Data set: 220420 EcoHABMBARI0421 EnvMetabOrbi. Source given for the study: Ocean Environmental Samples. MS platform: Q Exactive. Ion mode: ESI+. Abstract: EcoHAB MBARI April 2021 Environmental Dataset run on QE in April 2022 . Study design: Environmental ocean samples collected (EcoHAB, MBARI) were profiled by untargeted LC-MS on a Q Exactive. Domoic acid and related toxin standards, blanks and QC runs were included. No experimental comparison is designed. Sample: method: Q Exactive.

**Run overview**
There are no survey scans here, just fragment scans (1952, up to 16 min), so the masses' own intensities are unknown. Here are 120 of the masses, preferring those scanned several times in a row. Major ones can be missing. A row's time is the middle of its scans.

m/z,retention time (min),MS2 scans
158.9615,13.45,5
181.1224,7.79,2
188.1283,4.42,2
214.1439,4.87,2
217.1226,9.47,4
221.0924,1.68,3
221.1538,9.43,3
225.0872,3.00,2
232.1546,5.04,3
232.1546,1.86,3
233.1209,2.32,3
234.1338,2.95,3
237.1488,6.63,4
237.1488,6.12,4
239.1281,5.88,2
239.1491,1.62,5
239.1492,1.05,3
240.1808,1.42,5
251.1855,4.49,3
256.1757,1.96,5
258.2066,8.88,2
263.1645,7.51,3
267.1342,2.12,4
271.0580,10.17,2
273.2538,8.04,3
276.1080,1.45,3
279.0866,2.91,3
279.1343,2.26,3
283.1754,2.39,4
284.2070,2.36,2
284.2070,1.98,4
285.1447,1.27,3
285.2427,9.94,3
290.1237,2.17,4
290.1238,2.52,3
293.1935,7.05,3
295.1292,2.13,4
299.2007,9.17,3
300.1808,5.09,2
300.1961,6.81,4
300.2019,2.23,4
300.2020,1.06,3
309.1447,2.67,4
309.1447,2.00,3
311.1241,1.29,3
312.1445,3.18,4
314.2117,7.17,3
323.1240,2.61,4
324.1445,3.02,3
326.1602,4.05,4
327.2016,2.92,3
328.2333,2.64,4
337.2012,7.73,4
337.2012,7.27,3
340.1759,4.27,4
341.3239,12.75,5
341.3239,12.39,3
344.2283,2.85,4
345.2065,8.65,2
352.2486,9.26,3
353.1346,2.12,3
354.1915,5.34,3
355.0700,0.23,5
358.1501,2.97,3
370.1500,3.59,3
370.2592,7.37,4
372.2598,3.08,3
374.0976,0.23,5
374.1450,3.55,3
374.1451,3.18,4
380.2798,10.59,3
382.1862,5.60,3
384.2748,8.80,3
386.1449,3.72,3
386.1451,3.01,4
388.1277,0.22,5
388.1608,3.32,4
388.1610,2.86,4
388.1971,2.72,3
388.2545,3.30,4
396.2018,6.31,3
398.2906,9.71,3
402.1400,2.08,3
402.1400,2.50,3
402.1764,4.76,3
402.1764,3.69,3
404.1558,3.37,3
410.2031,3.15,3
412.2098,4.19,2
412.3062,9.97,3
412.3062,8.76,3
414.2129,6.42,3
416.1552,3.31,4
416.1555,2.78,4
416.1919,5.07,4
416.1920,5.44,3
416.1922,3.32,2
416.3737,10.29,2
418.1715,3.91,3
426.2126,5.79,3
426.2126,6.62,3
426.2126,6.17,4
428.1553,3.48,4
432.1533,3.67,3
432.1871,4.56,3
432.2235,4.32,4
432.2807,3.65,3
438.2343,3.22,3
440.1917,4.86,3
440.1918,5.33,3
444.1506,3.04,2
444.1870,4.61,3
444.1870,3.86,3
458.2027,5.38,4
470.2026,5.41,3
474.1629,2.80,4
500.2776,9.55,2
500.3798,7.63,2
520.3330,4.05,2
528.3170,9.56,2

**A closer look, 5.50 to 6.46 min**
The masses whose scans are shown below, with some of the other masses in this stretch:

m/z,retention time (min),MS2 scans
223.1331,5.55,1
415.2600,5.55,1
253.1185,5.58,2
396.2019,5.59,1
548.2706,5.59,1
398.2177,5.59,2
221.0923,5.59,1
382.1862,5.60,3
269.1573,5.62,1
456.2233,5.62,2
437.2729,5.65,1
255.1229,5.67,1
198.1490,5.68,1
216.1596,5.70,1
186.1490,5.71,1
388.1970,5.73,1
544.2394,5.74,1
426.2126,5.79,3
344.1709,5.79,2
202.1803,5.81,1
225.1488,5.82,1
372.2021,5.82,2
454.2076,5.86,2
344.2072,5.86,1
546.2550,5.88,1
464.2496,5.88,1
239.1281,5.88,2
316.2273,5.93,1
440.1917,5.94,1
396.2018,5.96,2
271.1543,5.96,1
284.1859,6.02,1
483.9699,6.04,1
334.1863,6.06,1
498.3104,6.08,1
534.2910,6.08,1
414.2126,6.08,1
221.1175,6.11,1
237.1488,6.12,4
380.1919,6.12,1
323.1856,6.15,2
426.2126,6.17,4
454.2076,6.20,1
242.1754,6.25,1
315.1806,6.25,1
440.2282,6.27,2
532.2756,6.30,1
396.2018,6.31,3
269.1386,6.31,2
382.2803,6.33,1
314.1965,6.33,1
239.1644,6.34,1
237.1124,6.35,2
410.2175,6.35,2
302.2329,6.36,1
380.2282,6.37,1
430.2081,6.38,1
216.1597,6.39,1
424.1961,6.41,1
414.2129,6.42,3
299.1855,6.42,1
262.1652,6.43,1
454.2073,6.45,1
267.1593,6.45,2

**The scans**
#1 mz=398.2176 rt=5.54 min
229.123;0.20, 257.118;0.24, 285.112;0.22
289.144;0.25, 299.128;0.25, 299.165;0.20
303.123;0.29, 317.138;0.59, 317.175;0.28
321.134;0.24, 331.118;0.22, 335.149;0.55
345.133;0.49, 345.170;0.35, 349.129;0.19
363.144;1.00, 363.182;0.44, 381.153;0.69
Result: Ion C20H32NO7+, likely [M+NH4]+ of C20H28O7; structure open.
Assigned peaks:
- 345.170 C20H25O5+ (loss of 2 H2O + NH3)
- 335.149 C18H23O6+
- 321.134 C17H21O6+
- 317.175 C19H25O4+
- 317.138 C18H21O5+
- 303.123 C17H19O5+
- 299.165 C19H23O3+
- 299.128 C18H19O4+
- 289.144 C17H21O4+
- 285.112 C17H17O4+

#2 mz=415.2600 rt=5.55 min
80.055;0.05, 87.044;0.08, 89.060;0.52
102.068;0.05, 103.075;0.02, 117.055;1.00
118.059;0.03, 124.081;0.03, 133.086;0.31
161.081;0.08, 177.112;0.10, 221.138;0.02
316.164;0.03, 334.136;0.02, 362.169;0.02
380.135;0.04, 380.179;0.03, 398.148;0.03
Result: By mass alone: 161.081 C7H13O4+, 133.086 C6H13O3+, 117.055 C5H9O3+, 89.060 C4H9O2+, 87.044 C4H7O2+.

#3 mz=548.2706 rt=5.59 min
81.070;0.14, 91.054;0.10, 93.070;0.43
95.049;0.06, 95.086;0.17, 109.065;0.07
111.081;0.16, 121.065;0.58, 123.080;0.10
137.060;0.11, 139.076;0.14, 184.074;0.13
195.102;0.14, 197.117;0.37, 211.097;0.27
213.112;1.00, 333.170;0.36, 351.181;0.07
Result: Ion C25H42NO12+, likely [M+NH4]+ of C25H38O12; structure open.
Assigned peaks:
- 351.181 C19H27O6+
- 213.112 C11H17O4+
- 211.097 C11H15O4+
- 197.117 C11H17O3+
- 195.102 C11H15O3+
- 139.076 C8H11O2+
- 137.060 C8H9O2+
- 123.080 C8H11O+
- 121.065 C8H9O+
- 111.081 C7H11O+
- 109.065 C7H9O+
- 95.086 C7H11+
- 95.049 C6H7O+
- 93.070 C7H9+
- 91.054 C7H7+
- 81.070 C6H9+

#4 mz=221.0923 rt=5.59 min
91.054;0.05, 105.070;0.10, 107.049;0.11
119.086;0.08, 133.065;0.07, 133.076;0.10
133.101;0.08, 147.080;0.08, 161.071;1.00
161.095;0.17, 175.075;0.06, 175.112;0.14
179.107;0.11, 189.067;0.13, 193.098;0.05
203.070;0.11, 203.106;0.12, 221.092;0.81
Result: Tentative composition C11H13N2O3+.
Assigned peaks:
- 221.092 precursor
- 193.098 C10H13N2O2+ (loss of CO)
- 189.067 C10H9N2O2+ (loss of CH4O)
- 161.071 C9H9N2O+ (loss of C2H4O2)
- 147.080 C10H11O+ (loss of CH2N2O2)
- 133.101 C10H13+ (loss of CN2O3)
- 133.076 C8H9N2+ (loss of C3H4O3)
- 133.065 C9H9O+ (loss of C2H4N2O2)
- 119.086 C9H11+
- 107.049 C7H7O+
- 105.070 C8H9+
- 91.054 C7H7+

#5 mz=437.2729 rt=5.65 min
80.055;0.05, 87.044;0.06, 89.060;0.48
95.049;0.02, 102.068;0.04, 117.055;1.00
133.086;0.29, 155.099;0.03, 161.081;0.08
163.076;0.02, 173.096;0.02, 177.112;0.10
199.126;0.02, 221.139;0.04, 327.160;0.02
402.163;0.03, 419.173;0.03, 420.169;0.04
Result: By mass alone: 161.081 C7H13O4+, 133.086 C6H13O3+, 117.055 C5H9O3+, 89.060 C4H9O2+, 87.044 C4H7O2+.

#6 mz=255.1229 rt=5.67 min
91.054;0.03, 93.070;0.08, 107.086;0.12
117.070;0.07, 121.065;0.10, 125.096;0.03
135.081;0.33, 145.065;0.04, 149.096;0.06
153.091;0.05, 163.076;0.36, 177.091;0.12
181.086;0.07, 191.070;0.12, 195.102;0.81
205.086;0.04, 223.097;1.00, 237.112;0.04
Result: Ion C13H19O5+, likely [M+H]+ of C13H18O5; structure open.
Assigned peaks:
- 237.112 C13H17O4+ (loss of H2O)
- 223.097 C12H15O4+ (loss of CH4O)
- 205.086 C12H13O3+
- 195.102 C11H15O3+ (loss of C2H4O2)
- 191.070 C11H11O3+
- 181.086 C10H13O3+ (loss of C3H6O2)
- 177.091 C11H13O2+ (loss of C2H6O3)
- 163.076 C10H11O2+ (loss of C3H8O3)
- 153.091 C9H13O2+
- 149.096 C10H13O+
- 145.065 C10H9O+
- 135.081 C9H11O+
- 121.065 C8H9O+
- 117.070 C9H9+
- 107.086 C8H11+
- 93.070 C7H9+

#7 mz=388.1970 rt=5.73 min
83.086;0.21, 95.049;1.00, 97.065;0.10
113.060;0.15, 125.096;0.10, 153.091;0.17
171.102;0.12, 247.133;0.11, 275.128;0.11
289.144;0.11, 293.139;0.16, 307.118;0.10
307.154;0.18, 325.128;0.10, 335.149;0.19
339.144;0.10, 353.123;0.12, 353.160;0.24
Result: Ion C18H30NO8+, likely [M+NH4]+ of C18H26O8; structure open.
Assigned peaks:
- 353.160 C18H25O7+ (loss of H2O + NH3)
- 339.144 C17H23O7+
- 335.149 C18H23O6+ (loss of 2 H2O + NH3)
- 325.128 C16H21O7+
- 307.154 C17H23O5+
- 307.118 C16H19O6+
- 293.139 C16H21O5+
- 289.144 C17H21O4+
- 275.128 C16H19O4+
- 247.133 C15H19O3+
- 171.102 C9H15O3+
- 153.091 C9H13O2+
- 125.096 C8H13O+
- 113.060 C6H9O2+
- 97.065 C6H9O+
- 95.049 C6H7O+
- 83.086 C6H11+

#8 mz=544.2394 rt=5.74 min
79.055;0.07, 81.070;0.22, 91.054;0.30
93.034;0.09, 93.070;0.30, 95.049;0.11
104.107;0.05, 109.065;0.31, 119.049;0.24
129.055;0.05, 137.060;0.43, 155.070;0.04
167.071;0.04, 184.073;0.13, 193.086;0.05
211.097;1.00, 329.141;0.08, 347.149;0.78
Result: The ion is C25H38NO12+.
Assigned peaks:
- 347.149 C19H23O6+
- 211.097 C11H15O4+
- 193.086 C11H13O3+
- 167.071 C9H11O3+
- 137.060 C8H9O2+
- 129.055 C6H9O3+
- 119.049 C8H7O+
- 109.065 C7H9O+
- 95.049 C6H7O+
- 93.070 C7H9+
- 93.034 C6H5O+
- 91.054 C7H7+
- 81.070 C6H9+
- 79.055 C6H7+

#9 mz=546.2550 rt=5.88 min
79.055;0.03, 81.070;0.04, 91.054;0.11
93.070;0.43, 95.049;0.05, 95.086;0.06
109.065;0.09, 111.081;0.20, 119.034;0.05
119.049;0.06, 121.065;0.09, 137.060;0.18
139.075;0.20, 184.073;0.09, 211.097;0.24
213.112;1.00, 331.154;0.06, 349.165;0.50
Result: Ion C25H40NO12+, likely [M+NH4]+ of C25H36O12; structure open.
Assigned peaks:
- 349.165 C19H25O6+
- 213.112 C11H17O4+
- 211.097 C11H15O4+
- 139.075 C8H11O2+
- 137.060 C8H9O2+
- 121.065 C8H9O+
- 119.049 C8H7O+
- 119.034 C4H7O4+
- 111.081 C7H11O+
- 109.065 C7H9O+
- 95.086 C7H11+
- 95.049 C6H7O+
- 93.070 C7H9+
- 91.054 C7H7+
- 81.070 C6H9+

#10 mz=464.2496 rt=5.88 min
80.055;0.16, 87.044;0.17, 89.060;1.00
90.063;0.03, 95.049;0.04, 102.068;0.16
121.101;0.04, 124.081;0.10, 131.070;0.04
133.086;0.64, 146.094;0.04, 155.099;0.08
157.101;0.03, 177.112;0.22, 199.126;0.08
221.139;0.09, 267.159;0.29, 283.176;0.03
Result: Ion C21H38NO10+, likely [M+NH4]+ of C21H34O10; structure open.
Assigned peaks:
- 267.159 C15H23O4+
- 221.139 C10H21O5+
- 177.112 C8H17O4+
- 133.086 C6H13O3+
- 121.101 C9H13+
- 89.060 C4H9O2+
- 87.044 C4H7O2+

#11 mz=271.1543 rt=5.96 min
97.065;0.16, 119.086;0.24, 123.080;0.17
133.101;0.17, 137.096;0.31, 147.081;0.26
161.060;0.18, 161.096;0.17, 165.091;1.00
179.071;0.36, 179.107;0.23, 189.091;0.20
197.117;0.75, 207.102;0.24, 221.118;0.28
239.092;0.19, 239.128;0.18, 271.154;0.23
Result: Ion C14H23O5+, likely [M+H]+ of C14H22O5; structure open.
Assigned peaks:
- 271.154 precursor
- 239.128 C13H19O4+ (loss of CH4O)
- 221.118 C13H17O3+
- 207.102 C12H15O3+
- 197.117 C11H17O3+ (loss of C3H6O2)
- 189.091 C12H13O2+
- 179.107 C11H15O2+ (loss of C3H8O3)
- 165.091 C10H13O2+
- 161.096 C11H13O+
- 147.081 C10H11O+
- 137.096 C9H13O+
- 133.101 C10H13+
- 123.080 C8H11O+
- 119.086 C9H11+
- 97.065 C6H9O+

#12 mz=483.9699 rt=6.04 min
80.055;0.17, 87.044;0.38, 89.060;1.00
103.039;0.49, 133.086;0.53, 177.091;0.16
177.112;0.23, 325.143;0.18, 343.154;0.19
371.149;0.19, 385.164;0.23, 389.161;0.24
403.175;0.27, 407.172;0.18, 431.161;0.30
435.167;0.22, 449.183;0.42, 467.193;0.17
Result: By mass alone: 133.086 C6H13O3+, 103.039 C4H7O3+, 89.060 C4H9O2+, 87.044 C4H7O2+.

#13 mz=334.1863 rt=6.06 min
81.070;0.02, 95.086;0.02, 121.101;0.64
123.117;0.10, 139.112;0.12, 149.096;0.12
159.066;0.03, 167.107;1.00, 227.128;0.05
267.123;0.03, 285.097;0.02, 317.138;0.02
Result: Ion C15H28NO7+, likely [M+NH4]+ of C15H24O7; structure open.
Assigned peaks:
- 227.128 C12H19O4+
- 167.107 C10H15O2+
- 149.096 C10H13O+
- 139.112 C9H15O+
- 123.117 C9H15+
- 121.101 C9H13+

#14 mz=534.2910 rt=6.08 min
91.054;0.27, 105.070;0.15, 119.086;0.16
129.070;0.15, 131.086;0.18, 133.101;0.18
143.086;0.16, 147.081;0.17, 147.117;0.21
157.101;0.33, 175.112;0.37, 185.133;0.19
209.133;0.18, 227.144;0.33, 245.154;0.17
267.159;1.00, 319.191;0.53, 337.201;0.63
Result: Ion C25H44NO11+, likely [M+NH4]+ of C25H40O11; structure open.
Assigned peaks:
- 337.201 C19H29O5+
- 267.159 C15H23O4+
- 245.154 C16H21O2+
- 227.144 C16H19O+
- 209.133 C16H17+
- 185.133 C14H17+
- 175.112 C12H15O+
- 157.101 C12H13+
- 147.117 C11H15+
- 147.081 C10H11O+
- 143.086 C11H11+
- 133.101 C10H13+
- 131.086 C10H11+
- 129.070 C10H9+
- 119.086 C9H11+
- 105.070 C8H9+
- 91.054 C7H7+

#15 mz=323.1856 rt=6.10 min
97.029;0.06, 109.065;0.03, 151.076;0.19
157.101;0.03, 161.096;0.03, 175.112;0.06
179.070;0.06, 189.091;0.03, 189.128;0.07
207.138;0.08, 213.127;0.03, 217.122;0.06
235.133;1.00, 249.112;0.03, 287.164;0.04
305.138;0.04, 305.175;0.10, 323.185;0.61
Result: The ion is C18H27O5+.
Assigned peaks:
- 323.185 precursor
- 305.175 C18H25O4+ (loss of H2O)
- 287.164 C18H23O3+ (loss of 2 H2O)
- 235.133 C14H19O3+ (loss of C4H8O2)
- 217.122 C14H17O2+
- 207.138 C13H19O2+
- 189.128 C13H17O+
- 179.070 C10H11O3+
- 175.112 C12H15O+
- 151.076 C9H11O2+
- 97.029 C5H5O2+

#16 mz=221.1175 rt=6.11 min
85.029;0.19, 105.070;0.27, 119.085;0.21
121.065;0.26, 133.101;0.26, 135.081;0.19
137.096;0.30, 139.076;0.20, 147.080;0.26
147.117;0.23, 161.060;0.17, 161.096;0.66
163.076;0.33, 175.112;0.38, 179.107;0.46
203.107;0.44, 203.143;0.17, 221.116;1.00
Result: The ion is C13H17O3+.
Assigned peaks:
- 221.116 precursor
- 203.107 C13H15O2+ (loss of H2O)
- 179.107 C11H15O2+ (loss of C2H2O)
- 175.112 C12H15O+ (loss of CH2O2)
- 163.076 C10H11O2+ (loss of C3H6O)
- 161.096 C11H13O+ (loss of C2H4O2)
- 161.060 C10H9O2+ (loss of C3H8O)
- 147.117 C11H15+ (loss of C2H2O3)
- 147.080 C10H11O+ (loss of C3H6O2)
- 139.076 C8H11O2+ (loss of C5H6O)
- 137.096 C9H13O+ (loss of C4H4O2)
- 135.081 C9H11O+ (loss of C4H6O2)
- 133.101 C10H13+ (loss of C3H4O3)
- 121.065 C8H9O+
- 119.085 C9H11+
- 105.070 C8H9+
- 85.029 C4H5O2+

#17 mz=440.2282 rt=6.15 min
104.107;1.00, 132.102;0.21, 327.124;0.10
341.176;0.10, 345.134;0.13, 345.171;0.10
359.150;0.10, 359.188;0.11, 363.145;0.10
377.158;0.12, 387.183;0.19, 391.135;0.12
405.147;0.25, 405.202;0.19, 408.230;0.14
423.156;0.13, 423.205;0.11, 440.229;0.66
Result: The ion is C22H34NO8+.
Assigned peaks:
- 440.229 precursor
- 363.145 C19H23O7+
- 359.150 C20H23O6+
- 345.171 C20H25O5+
- 345.134 C19H21O6+
- 341.176 C21H25O4+
- 327.124 C19H19O5+

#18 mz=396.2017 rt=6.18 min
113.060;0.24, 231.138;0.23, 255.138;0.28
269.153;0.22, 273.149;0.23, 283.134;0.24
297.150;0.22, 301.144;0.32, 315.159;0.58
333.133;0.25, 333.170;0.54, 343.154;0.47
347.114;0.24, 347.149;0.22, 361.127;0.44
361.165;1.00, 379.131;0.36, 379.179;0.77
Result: Ion C20H30NO7+, likely [M+NH4]+ of C20H26O7; structure open.
Assigned peaks:
- 361.165 C20H25O6+ (loss of H2O + NH3)
- 347.149 C19H23O6+
- 343.154 C20H23O5+ (loss of 2 H2O + NH3)
- 333.170 C19H25O5+ (loss of CH5NO2)
- 333.133 C18H21O6+
- 315.159 C19H23O4+
- 301.144 C18H21O4+
- 297.150 C19H21O3+
- 283.134 C18H19O3+
- 273.149 C17H21O3+
- 255.138 C17H19O2+
- 231.138 C15H19O2+
- 113.060 C6H9O2+

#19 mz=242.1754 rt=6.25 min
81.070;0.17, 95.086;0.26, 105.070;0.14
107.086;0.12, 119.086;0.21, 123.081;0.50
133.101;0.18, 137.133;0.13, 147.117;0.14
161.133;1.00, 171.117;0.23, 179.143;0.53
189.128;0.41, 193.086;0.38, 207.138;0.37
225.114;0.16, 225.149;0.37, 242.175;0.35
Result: The ion is C13H24NO3+.
Assigned peaks:
- 242.175 precursor
- 225.149 C13H21O3+ (loss of NH3)
- 207.138 C13H19O2+ (loss of H2O + NH3)
- 189.128 C13H17O+ (loss of 2 H2O + NH3)
- 179.143 C12H19O+ (loss of CH5NO2)
- 171.117 C13H15+
- 161.133 C12H17+
- 147.117 C11H15+
- 137.133 C10H17+
- 133.101 C10H13+
- 123.081 C8H11O+
- 119.086 C9H11+
- 107.086 C8H11+
- 105.070 C8H9+
- 95.086 C7H11+
- 81.070 C6H9+

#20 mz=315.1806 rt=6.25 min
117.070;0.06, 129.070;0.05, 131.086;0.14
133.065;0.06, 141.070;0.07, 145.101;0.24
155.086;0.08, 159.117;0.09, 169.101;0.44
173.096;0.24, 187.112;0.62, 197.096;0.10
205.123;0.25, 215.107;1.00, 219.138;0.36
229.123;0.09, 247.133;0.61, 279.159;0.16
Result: The ion is C16H27O6+.
Assigned peaks:
- 279.159 C16H23O4+ (loss of 2 H2O)
- 247.133 C15H19O3+
- 229.123 C15H17O2+
- 219.138 C14H19O2+
- 215.107 C14H15O2+
- 205.123 C13H17O2+
- 197.096 C14H13O+
- 187.112 C13H15O+
- 173.096 C12H13O+
- 169.101 C13H13+
- 159.117 C12H15+
- 155.086 C12H11+
- 145.101 C11H13+
- 141.070 C11H9+
- 133.065 C9H9O+
- 131.086 C10H11+
- 129.070 C10H9+
- 117.070 C9H9+

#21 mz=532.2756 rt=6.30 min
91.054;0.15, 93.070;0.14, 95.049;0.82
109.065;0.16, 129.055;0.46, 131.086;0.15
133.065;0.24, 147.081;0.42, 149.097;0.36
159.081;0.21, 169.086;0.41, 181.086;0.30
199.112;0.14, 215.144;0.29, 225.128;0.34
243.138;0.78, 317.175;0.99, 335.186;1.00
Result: Ion C25H42NO11+, likely [M+NH4]+ of C25H38O11; structure open.
Assigned peaks:
- 335.186 C19H27O5+
- 243.138 C16H19O2+
- 225.128 C16H17O+
- 215.144 C15H19O+
- 199.112 C14H15O+
- 181.086 C10H13O3+
- 169.086 C9H13O3+
- 159.081 C11H11O+
- 149.097 C10H13O+
- 147.081 C10H11O+
- 133.065 C9H9O+
- 131.086 C10H11+
- 129.055 C6H9O3+
- 109.065 C7H9O+
- 95.049 C6H7O+
- 93.070 C7H9+
- 91.054 C7H7+

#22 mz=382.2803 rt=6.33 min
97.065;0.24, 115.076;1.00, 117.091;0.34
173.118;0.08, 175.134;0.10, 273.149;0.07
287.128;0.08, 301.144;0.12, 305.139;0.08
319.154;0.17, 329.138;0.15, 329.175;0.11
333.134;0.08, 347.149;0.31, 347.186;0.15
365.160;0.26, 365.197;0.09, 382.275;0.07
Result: Ion C18H40NO7+, likely [M+NH4]+ of C18H36O7; structure open.
Assigned peaks:
- 175.134 C9H19O3+
- 173.118 C9H17O3+
- 117.091 C6H13O2+
- 115.076 C6H11O2+
- 97.065 C6H9O+

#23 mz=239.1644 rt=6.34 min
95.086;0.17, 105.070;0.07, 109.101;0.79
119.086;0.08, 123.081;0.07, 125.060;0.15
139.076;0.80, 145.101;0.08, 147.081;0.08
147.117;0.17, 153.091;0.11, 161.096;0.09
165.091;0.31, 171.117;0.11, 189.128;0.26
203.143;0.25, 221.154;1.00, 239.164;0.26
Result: Ion C14H23O3+, likely [M+H]+ of C14H22O3; structure open.
Assigned peaks:
- 239.164 precursor
- 221.154 C14H21O2+ (loss of H2O)
- 203.143 C14H19O+ (loss of 2 H2O)
- 189.128 C13H17O+
- 171.117 C13H15+
- 165.091 C10H13O2+ (loss of C4H10O)
- 161.096 C11H13O+
- 153.091 C9H13O2+ (loss of C5H10O)
- 147.117 C11H15+ (loss of C3H8O3)
- 145.101 C11H13+
- 139.076 C8H11O2+
- 125.060 C7H9O2+
- 123.081 C8H11O+
- 119.086 C9H11+
- 109.101 C8H13+
- 105.070 C8H9+
- 95.086 C7H11+

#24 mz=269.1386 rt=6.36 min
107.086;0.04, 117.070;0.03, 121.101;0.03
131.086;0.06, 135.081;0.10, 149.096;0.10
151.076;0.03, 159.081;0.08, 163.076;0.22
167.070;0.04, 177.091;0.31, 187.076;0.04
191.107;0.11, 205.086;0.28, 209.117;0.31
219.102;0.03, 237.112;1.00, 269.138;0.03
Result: The ion is C14H21O5+.
Assigned peaks:
- 269.138 precursor
- 237.112 C13H17O4+ (loss of CH4O)
- 209.117 C12H17O3+ (loss of C2H4O2)
- 205.086 C12H13O3+
- 191.107 C12H15O2+ (loss of C2H6O3)
- 177.091 C11H13O2+ (loss of C3H8O3)
- 167.070 C9H11O3+
- 163.076 C10H11O2+
- 159.081 C11H11O+
- 149.096 C10H13O+
- 135.081 C9H11O+
- 131.086 C10H11+

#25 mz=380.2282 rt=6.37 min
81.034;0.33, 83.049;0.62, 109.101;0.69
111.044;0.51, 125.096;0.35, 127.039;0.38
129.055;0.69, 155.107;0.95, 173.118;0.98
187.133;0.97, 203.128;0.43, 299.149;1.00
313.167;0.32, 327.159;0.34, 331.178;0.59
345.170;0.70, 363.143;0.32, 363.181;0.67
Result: Ion C17H34NO8+, likely [M+NH4]+ of C17H30O8; structure open.
Assigned peaks:
- 299.149 C15H23O6+
- 203.128 C10H19O4+
- 187.133 C10H19O3+
- 173.118 C9H17O3+
- 155.107 C9H15O2+
- 129.055 C6H9O3+
- 127.039 C6H7O3+
- 125.096 C8H13O+
- 111.044 C6H7O2+
- 109.101 C8H13+
- 83.049 C5H7O+
- 81.034 C5H5O+

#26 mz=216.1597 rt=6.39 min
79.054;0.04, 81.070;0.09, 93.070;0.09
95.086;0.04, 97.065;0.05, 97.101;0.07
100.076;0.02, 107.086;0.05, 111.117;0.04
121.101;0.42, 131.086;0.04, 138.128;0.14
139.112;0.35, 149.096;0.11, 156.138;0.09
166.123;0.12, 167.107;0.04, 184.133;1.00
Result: Ion C11H22NO3+, likely [M+H]+ of C11H21NO3; structure open. Likely class: Fatty Acyls.
Assigned peaks:
- 184.133 C10H18NO2+ (loss of CH4O)
- 167.107 C10H15O2+
- 166.123 C10H16NO+
- 156.138 C9H18NO+ (loss of C2H4O2)
- 149.096 C10H13O+
- 139.112 C9H15O+ (loss of C2H7NO2)
- 138.128 C9H16N+ (loss of C2H6O3)
- 131.086 C10H11+
- 121.101 C9H13+
- 111.117 C8H15+
- 107.086 C8H11+
- 97.101 C7H13+
- 97.065 C6H9O+
- 95.086 C7H11+
- 93.070 C7H9+
- 81.070 C6H9+

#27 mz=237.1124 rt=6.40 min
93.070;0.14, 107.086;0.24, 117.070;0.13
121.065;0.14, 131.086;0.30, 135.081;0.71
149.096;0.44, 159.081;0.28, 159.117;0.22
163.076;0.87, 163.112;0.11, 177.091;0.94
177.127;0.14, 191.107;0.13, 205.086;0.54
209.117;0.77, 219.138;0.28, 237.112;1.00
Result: The ion is C13H17O4+.
Assigned peaks:
- 237.112 precursor
- 209.117 C12H17O3+ (loss of CO)
- 205.086 C12H13O3+ (loss of CH4O)
- 191.107 C12H15O2+ (loss of CH2O2)
- 177.091 C11H13O2+ (loss of C2H4O2)
- 163.112 C11H15O+ (loss of C2H2O3)
- 163.076 C10H11O2+ (loss of C3H6O2)
- 159.117 C12H15+ (loss of CH2O4)
- 159.081 C11H11O+ (loss of C2H6O3)
- 149.096 C10H13O+ (loss of C3H4O3)
- 135.081 C9H11O+
- 131.086 C10H11+
- 121.065 C8H9O+
- 117.070 C9H9+
- 107.086 C8H11+
- 93.070 C7H9+

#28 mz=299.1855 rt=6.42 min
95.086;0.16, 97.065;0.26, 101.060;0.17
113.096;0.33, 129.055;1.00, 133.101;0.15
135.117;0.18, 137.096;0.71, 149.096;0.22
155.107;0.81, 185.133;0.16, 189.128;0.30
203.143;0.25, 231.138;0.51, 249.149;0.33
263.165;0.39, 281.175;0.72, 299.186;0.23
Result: The ion is C16H27O5+.
Assigned peaks:
- 299.186 precursor
- 281.175 C16H25O4+ (loss of H2O)
- 263.165 C16H23O3+ (loss of 2 H2O)
- 249.149 C15H21O3+
- 231.138 C15H19O2+
- 203.143 C14H19O+
- 189.128 C13H17O+
- 185.133 C14H17+
- 155.107 C9H15O2+
- 149.096 C10H13O+
- 137.096 C9H13O+
- 135.117 C10H15+
- 133.101 C10H13+
- 129.055 C6H9O3+
- 113.096 C7H13O+
- 101.060 C5H9O2+
- 97.065 C6H9O+
- 95.086 C7H11+

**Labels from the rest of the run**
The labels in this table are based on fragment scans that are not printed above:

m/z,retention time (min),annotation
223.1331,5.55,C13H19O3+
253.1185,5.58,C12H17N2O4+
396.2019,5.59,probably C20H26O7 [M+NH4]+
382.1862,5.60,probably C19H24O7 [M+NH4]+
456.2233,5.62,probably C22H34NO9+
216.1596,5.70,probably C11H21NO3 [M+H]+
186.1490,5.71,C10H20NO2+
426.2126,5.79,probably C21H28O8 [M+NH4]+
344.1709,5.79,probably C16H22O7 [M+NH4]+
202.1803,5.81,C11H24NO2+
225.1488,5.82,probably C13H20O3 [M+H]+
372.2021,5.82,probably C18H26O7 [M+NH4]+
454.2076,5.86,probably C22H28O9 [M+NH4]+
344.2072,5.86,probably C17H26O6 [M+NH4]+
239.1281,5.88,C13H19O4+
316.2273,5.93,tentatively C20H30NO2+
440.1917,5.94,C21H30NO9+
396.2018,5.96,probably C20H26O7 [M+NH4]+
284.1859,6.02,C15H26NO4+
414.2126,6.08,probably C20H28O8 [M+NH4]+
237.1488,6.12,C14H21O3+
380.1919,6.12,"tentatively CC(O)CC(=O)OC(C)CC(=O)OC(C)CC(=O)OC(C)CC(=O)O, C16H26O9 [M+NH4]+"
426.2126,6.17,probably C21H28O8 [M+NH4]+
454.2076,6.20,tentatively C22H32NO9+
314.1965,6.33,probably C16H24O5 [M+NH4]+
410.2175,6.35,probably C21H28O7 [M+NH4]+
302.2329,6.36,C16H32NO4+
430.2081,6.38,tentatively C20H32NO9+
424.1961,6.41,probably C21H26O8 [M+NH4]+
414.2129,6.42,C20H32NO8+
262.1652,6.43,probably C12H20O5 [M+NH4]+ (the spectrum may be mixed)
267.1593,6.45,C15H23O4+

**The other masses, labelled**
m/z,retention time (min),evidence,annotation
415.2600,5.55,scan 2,unlabelled
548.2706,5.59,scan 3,probably C25H38O12 [M+NH4]+
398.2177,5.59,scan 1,probably C20H28O7 [M+NH4]+
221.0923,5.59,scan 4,tentatively C11H13N2O3+
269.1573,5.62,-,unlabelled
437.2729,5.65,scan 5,unlabelled
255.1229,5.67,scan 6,probably C13H18O5 [M+H]+
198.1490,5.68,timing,probably [M+H-H2O]+ of the molecule that gives 216.1596 (C11H21NO3)
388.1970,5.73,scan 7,probably C18H26O8 [M+NH4]+
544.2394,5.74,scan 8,C25H38NO12+
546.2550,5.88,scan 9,probably C25H36O12 [M+NH4]+
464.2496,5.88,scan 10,probably C21H34O10 [M+NH4]+
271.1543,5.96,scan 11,probably C14H22O5 [M+H]+
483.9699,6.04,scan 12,unlabelled
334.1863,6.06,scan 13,probably C15H24O7 [M+NH4]+
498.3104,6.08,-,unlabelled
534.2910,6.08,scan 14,probably C25H40O11 [M+NH4]+
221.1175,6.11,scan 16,C13H17O3+
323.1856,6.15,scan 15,C18H27O5+
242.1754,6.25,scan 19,C13H24NO3+
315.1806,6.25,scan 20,C16H27O6+
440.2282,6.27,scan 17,C22H34NO8+
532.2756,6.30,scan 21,probably C25H38O11 [M+NH4]+
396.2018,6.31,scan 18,probably C20H26O7 [M+NH4]+
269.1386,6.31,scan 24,C14H21O5+
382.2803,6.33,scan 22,probably C18H36O7 [M+NH4]+
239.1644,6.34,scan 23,probably C14H22O3 [M+H]+
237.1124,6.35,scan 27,C13H17O4+
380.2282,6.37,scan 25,probably C17H30O8 [M+NH4]+
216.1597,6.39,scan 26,probably C11H21NO3 [M+H]+
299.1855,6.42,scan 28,C16H27O5+
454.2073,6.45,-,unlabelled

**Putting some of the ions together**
- At 5.70 min, 2 masses probably come from one molecule, C11H21NO3: 216.1596 [M+H]+ and 198.1490 [M+H-H2O]+.